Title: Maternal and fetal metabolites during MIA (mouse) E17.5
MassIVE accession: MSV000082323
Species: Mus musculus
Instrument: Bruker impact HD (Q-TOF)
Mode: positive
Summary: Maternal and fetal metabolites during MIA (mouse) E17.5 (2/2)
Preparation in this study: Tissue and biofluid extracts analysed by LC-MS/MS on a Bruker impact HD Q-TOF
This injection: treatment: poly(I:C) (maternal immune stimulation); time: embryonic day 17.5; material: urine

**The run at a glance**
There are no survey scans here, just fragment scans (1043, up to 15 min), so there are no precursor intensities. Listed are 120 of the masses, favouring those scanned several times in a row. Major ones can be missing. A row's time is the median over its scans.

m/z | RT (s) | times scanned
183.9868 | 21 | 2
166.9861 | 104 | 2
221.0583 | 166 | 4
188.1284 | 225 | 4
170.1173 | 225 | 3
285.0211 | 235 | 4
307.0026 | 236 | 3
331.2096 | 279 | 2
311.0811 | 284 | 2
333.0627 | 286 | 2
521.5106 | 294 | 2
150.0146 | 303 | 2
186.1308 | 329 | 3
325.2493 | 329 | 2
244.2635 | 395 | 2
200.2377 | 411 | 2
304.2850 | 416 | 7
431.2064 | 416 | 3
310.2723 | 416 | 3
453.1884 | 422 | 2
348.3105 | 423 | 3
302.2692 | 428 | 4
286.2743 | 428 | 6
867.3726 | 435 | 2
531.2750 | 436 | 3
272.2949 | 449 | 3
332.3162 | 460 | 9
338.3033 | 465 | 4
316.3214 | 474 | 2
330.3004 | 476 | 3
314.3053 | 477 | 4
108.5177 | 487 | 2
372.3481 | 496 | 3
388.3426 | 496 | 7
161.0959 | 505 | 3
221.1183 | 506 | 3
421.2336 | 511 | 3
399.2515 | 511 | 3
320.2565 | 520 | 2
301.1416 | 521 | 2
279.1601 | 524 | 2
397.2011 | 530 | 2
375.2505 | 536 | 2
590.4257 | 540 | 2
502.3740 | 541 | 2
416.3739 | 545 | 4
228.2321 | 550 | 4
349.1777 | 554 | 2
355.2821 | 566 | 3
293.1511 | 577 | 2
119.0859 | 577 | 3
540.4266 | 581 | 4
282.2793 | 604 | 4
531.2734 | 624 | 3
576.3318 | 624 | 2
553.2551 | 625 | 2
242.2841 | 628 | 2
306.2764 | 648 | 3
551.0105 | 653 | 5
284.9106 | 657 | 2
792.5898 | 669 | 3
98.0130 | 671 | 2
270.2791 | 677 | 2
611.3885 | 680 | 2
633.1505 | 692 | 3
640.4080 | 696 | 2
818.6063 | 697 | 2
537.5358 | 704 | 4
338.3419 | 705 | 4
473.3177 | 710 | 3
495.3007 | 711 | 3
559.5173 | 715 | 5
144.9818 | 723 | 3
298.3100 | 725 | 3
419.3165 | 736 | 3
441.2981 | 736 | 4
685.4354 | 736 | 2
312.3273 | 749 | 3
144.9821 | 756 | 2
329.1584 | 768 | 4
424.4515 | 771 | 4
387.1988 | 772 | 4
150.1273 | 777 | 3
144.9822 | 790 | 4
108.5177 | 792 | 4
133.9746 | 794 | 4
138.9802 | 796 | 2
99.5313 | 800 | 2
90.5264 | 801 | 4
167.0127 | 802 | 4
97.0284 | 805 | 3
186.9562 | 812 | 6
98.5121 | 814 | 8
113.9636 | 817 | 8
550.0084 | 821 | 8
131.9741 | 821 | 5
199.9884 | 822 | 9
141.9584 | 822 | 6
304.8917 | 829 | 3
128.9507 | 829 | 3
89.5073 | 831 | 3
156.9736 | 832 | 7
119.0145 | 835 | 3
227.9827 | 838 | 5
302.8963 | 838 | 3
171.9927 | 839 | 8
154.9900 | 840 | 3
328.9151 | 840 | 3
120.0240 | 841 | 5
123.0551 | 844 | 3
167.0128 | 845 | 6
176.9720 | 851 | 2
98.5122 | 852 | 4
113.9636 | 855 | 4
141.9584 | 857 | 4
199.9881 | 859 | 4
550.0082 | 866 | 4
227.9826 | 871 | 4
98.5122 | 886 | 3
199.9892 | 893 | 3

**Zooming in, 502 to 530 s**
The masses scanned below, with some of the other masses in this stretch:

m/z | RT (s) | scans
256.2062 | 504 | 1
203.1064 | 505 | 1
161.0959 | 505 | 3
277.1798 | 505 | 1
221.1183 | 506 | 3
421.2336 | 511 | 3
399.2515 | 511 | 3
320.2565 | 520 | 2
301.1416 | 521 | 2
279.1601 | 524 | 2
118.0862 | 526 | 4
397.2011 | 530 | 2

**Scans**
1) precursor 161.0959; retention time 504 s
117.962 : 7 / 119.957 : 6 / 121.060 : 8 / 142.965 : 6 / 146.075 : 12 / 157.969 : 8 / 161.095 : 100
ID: Tentative composition C11H13O+. Possibly formed in the source.

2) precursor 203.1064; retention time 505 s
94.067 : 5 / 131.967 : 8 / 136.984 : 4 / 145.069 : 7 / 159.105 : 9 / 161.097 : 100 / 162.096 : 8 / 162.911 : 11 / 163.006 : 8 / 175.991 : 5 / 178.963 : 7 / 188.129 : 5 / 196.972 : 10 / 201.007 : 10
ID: Ion C13H15O2+, likely [M+H]+ of C13H14O2; structure open. Confidence 0.72.
Annotated peaks: 161.097 C11H13O+ (C2H2O lost)
Chance of each structure for C13H14O2 [M+H]+: 0.23 octadecanoyl-[ACP], C=C(C)C1Cc2cc(C(C)=O)ccc2O1; 0.06 CC(=O)c1ccc2c(c1)C=CC(C)(C)O2; 0.04 1-(7-ethyl-3-methyl-1-benzofuran-2-yl)ethanone, CCc1cccc2c(C)c(C(C)=O)oc12; 0.67 none of these

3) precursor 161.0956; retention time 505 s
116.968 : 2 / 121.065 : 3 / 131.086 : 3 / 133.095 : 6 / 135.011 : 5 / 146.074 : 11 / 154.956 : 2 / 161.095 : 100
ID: Tentative composition C11H13O+. Confidence 0.65.
Annotated peaks: 161.095 C11H13O+ precursor; 131.086 C10H11+ (CH2O lost); 121.065 C8H9O+ (C3H4 lost)
Chance of each structure for C11H12O [M+H]+: 0.16 4-methyl-7,8-dihydronaphthalen-2-ol, Cc1cc(O)cc2c1C=CCC2; 0.09 7-methyl-3-methylidene-4H-chromene, C=C1COc2cc(C)ccc2C1; 0.06 7-methoxy-1,2-dihydronaphthalene, COc1ccc2c(c1)CCC=C2; 0.05 6-Methoxy-1,2-dihydronaphthalene, COc1ccc2c(c1)C=CCC2; 0.64 none of these

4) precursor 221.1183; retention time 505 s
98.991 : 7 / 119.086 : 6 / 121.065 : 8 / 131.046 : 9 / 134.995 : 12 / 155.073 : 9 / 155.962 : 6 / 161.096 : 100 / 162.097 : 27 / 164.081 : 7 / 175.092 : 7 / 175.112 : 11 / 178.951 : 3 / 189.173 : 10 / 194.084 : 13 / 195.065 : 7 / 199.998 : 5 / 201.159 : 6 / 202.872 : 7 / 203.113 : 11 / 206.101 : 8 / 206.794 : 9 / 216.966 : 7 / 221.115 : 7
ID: Tentative composition C13H17O3+. Another ion of the same compound would help confirm this. Confidence 0.55.
Annotated peaks: 221.115 C13H17O3+ precursor; 175.112 C12H15O+ (CH2O2 lost); 161.096 C11H13O+ (C2H4O2 lost); 121.065 C8H9O+; 119.086 C9H11+

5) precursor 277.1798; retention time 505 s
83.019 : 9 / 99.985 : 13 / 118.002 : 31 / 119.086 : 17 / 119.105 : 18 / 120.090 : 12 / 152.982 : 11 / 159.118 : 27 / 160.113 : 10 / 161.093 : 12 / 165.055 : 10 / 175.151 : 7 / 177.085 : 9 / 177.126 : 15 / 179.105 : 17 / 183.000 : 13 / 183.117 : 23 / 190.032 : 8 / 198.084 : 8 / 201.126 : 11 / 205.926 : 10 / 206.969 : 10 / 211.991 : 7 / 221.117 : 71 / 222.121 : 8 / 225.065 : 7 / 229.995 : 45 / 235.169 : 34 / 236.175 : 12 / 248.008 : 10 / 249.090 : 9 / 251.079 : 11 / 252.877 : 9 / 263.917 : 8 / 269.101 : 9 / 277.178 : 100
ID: Tentative composition C17H25O3+.

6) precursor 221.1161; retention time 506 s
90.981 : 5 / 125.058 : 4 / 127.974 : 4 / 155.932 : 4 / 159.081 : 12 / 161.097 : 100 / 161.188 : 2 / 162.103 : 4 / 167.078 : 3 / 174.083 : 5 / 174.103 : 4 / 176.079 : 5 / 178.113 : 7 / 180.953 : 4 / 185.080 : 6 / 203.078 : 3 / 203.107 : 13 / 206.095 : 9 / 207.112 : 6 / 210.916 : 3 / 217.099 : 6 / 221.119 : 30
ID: Tentative composition C13H17O3+. This spectrum alone may not be enough to confirm it. Confidence 0.55.
Annotated peaks: 221.119 C13H17O3+ precursor; 203.107 C13H15O2+ (H2O lost); 161.097 C11H13O+ (C2H4O2 lost); 159.081 C11H11O+ (C2H6O2 lost)

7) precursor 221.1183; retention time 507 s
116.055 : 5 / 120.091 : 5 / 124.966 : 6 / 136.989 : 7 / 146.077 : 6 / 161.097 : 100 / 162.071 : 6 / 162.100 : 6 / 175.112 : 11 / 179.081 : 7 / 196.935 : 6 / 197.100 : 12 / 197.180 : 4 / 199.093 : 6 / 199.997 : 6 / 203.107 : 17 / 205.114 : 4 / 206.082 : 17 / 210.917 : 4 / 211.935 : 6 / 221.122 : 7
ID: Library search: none. Tentative formulas, best first: C13H17O3+, score 0.60. If C13H17O3+: fragment formulas: 203.107 C13H15O2+, 175.112 C12H15O+, 161.097 C11H13O+. Neutral losses: H2O to 203.107, CH2O2 to 175.112, C2H4O2 to 161.097.

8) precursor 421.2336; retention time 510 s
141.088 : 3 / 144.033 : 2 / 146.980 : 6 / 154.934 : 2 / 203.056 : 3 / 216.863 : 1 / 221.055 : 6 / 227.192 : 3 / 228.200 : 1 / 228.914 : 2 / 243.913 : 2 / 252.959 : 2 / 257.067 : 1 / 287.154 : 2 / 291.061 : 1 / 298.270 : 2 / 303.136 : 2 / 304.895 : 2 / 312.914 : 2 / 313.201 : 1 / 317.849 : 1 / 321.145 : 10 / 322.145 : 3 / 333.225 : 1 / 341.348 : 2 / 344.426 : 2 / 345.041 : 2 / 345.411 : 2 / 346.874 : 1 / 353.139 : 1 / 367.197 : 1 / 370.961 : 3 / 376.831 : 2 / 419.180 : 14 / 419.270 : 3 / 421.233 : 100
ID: Tentative composition C18H39NaO7P+.

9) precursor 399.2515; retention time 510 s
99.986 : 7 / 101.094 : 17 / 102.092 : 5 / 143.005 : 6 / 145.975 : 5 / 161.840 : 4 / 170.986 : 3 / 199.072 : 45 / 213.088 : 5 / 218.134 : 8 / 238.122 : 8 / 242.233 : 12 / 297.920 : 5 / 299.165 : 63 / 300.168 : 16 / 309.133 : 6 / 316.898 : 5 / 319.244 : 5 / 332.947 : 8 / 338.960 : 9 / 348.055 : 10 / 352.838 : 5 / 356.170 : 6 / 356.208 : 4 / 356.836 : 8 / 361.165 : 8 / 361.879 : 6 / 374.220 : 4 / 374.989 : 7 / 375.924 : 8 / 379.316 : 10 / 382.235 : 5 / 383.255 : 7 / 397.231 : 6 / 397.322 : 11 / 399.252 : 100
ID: Tentative composition C18H40O7P+.

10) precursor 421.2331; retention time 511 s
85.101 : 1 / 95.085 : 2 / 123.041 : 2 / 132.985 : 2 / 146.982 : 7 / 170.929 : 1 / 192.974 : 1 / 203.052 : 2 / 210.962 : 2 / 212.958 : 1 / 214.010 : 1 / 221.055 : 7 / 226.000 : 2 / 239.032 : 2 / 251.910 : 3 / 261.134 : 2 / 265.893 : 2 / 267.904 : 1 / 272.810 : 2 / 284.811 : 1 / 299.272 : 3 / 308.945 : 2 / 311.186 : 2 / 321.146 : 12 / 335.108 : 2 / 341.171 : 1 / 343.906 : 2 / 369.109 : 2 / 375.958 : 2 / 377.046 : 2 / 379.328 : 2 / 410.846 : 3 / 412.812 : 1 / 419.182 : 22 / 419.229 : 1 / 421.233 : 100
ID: Tentative composition C18H39NaO7P+.

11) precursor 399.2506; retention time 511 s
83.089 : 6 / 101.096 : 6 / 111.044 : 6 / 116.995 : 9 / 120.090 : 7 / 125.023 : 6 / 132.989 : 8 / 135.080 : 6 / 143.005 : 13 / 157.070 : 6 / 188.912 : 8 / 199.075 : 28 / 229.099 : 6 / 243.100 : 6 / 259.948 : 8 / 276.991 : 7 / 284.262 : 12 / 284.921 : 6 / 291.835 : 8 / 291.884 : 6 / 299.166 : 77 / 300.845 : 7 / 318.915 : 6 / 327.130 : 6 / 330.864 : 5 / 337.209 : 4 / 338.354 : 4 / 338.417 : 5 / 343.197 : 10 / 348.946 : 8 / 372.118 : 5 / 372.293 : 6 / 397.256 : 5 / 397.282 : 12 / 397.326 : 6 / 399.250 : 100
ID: Tentative composition C18H40O7P+.

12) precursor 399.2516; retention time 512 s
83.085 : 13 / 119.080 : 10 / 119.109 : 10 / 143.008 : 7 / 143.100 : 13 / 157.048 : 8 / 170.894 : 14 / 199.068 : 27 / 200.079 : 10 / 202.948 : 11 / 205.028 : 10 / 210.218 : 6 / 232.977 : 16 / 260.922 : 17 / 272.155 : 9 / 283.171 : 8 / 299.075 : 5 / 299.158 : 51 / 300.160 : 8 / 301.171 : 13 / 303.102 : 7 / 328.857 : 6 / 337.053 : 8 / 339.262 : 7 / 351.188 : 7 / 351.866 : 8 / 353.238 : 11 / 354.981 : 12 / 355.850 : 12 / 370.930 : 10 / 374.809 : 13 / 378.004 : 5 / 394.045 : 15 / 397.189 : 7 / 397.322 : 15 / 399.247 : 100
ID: Tentative composition C18H40O7P+. Some main peaks are unassigned, so the spectrum may be mixed.

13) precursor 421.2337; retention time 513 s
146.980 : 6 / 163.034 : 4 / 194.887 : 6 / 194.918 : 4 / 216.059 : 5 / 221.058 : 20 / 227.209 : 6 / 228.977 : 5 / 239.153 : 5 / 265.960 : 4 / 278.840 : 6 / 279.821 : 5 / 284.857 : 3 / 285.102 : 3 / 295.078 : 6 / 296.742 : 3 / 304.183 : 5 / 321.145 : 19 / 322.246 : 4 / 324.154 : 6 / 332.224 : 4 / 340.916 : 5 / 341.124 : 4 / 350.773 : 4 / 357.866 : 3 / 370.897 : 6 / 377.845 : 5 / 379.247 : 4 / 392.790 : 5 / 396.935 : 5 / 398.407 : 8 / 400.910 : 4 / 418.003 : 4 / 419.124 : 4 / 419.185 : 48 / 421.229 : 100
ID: Tentative composition C18H39NaO7P+.

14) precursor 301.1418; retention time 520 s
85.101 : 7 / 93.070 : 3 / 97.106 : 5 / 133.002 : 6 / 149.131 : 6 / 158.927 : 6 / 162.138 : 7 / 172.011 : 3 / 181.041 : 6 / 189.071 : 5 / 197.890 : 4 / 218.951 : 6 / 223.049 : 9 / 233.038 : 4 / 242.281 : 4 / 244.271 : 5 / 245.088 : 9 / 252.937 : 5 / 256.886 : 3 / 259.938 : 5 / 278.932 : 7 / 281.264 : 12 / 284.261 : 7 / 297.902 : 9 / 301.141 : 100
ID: The ion is C16H22NaO4+. Another ion of the same compound would help confirm this.

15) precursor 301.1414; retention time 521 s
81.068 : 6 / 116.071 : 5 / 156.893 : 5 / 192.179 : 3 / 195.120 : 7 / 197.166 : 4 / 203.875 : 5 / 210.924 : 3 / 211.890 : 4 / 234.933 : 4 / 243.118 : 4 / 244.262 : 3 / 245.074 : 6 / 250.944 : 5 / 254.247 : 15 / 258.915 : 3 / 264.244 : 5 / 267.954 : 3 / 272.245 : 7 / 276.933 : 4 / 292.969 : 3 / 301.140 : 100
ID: The ion is C16H22NaO4+. Another ion of the same compound would help confirm this.

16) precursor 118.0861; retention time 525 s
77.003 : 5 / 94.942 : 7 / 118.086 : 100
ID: The ion is C5H12NO2+. A better scan would help confirm this.

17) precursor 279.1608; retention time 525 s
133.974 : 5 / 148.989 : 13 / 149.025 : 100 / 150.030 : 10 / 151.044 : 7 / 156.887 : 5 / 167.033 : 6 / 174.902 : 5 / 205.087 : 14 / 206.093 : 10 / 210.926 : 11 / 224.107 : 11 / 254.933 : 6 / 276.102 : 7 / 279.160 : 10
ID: Ion C16H23O4+, likely [M+H]+ of C16H22O4; structure open. Some main peaks are unassigned, so the spectrum may be mixed.

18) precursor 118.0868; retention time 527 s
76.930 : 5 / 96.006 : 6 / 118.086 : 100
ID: Tentative composition C5H12NO2+.

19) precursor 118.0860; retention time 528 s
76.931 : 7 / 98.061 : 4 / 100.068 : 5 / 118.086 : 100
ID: Tentative composition C5H12NO2+.

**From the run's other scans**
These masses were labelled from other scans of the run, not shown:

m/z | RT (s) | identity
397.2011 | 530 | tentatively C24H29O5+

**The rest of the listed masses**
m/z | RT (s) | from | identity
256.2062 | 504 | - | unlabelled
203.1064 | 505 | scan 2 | probably C13H14O2 [M+H]+
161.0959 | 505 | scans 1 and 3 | tentatively C11H13O+
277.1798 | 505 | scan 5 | tentatively C17H25O3+
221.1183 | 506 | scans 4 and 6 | tentatively C13H17O3+
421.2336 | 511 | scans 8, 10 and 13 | tentatively C18H39NaO7P+
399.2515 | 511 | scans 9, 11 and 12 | tentatively C18H40O7P+
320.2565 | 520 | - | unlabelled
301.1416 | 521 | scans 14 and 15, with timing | probably [M+Na]+ of the molecule that gives 279.1601 (C16H22O4)
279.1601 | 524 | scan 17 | probably C16H22O4 [M+H]+ (the spectrum may be mixed)
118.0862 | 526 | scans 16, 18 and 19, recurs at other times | probably C5H12NO2+ (perhaps background, or a peak's tail)

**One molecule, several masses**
- At 524 s, 2 masses probably come from one molecule, C16H22O4: 279.1601 [M+H]+ and 301.1416 [M+Na]+.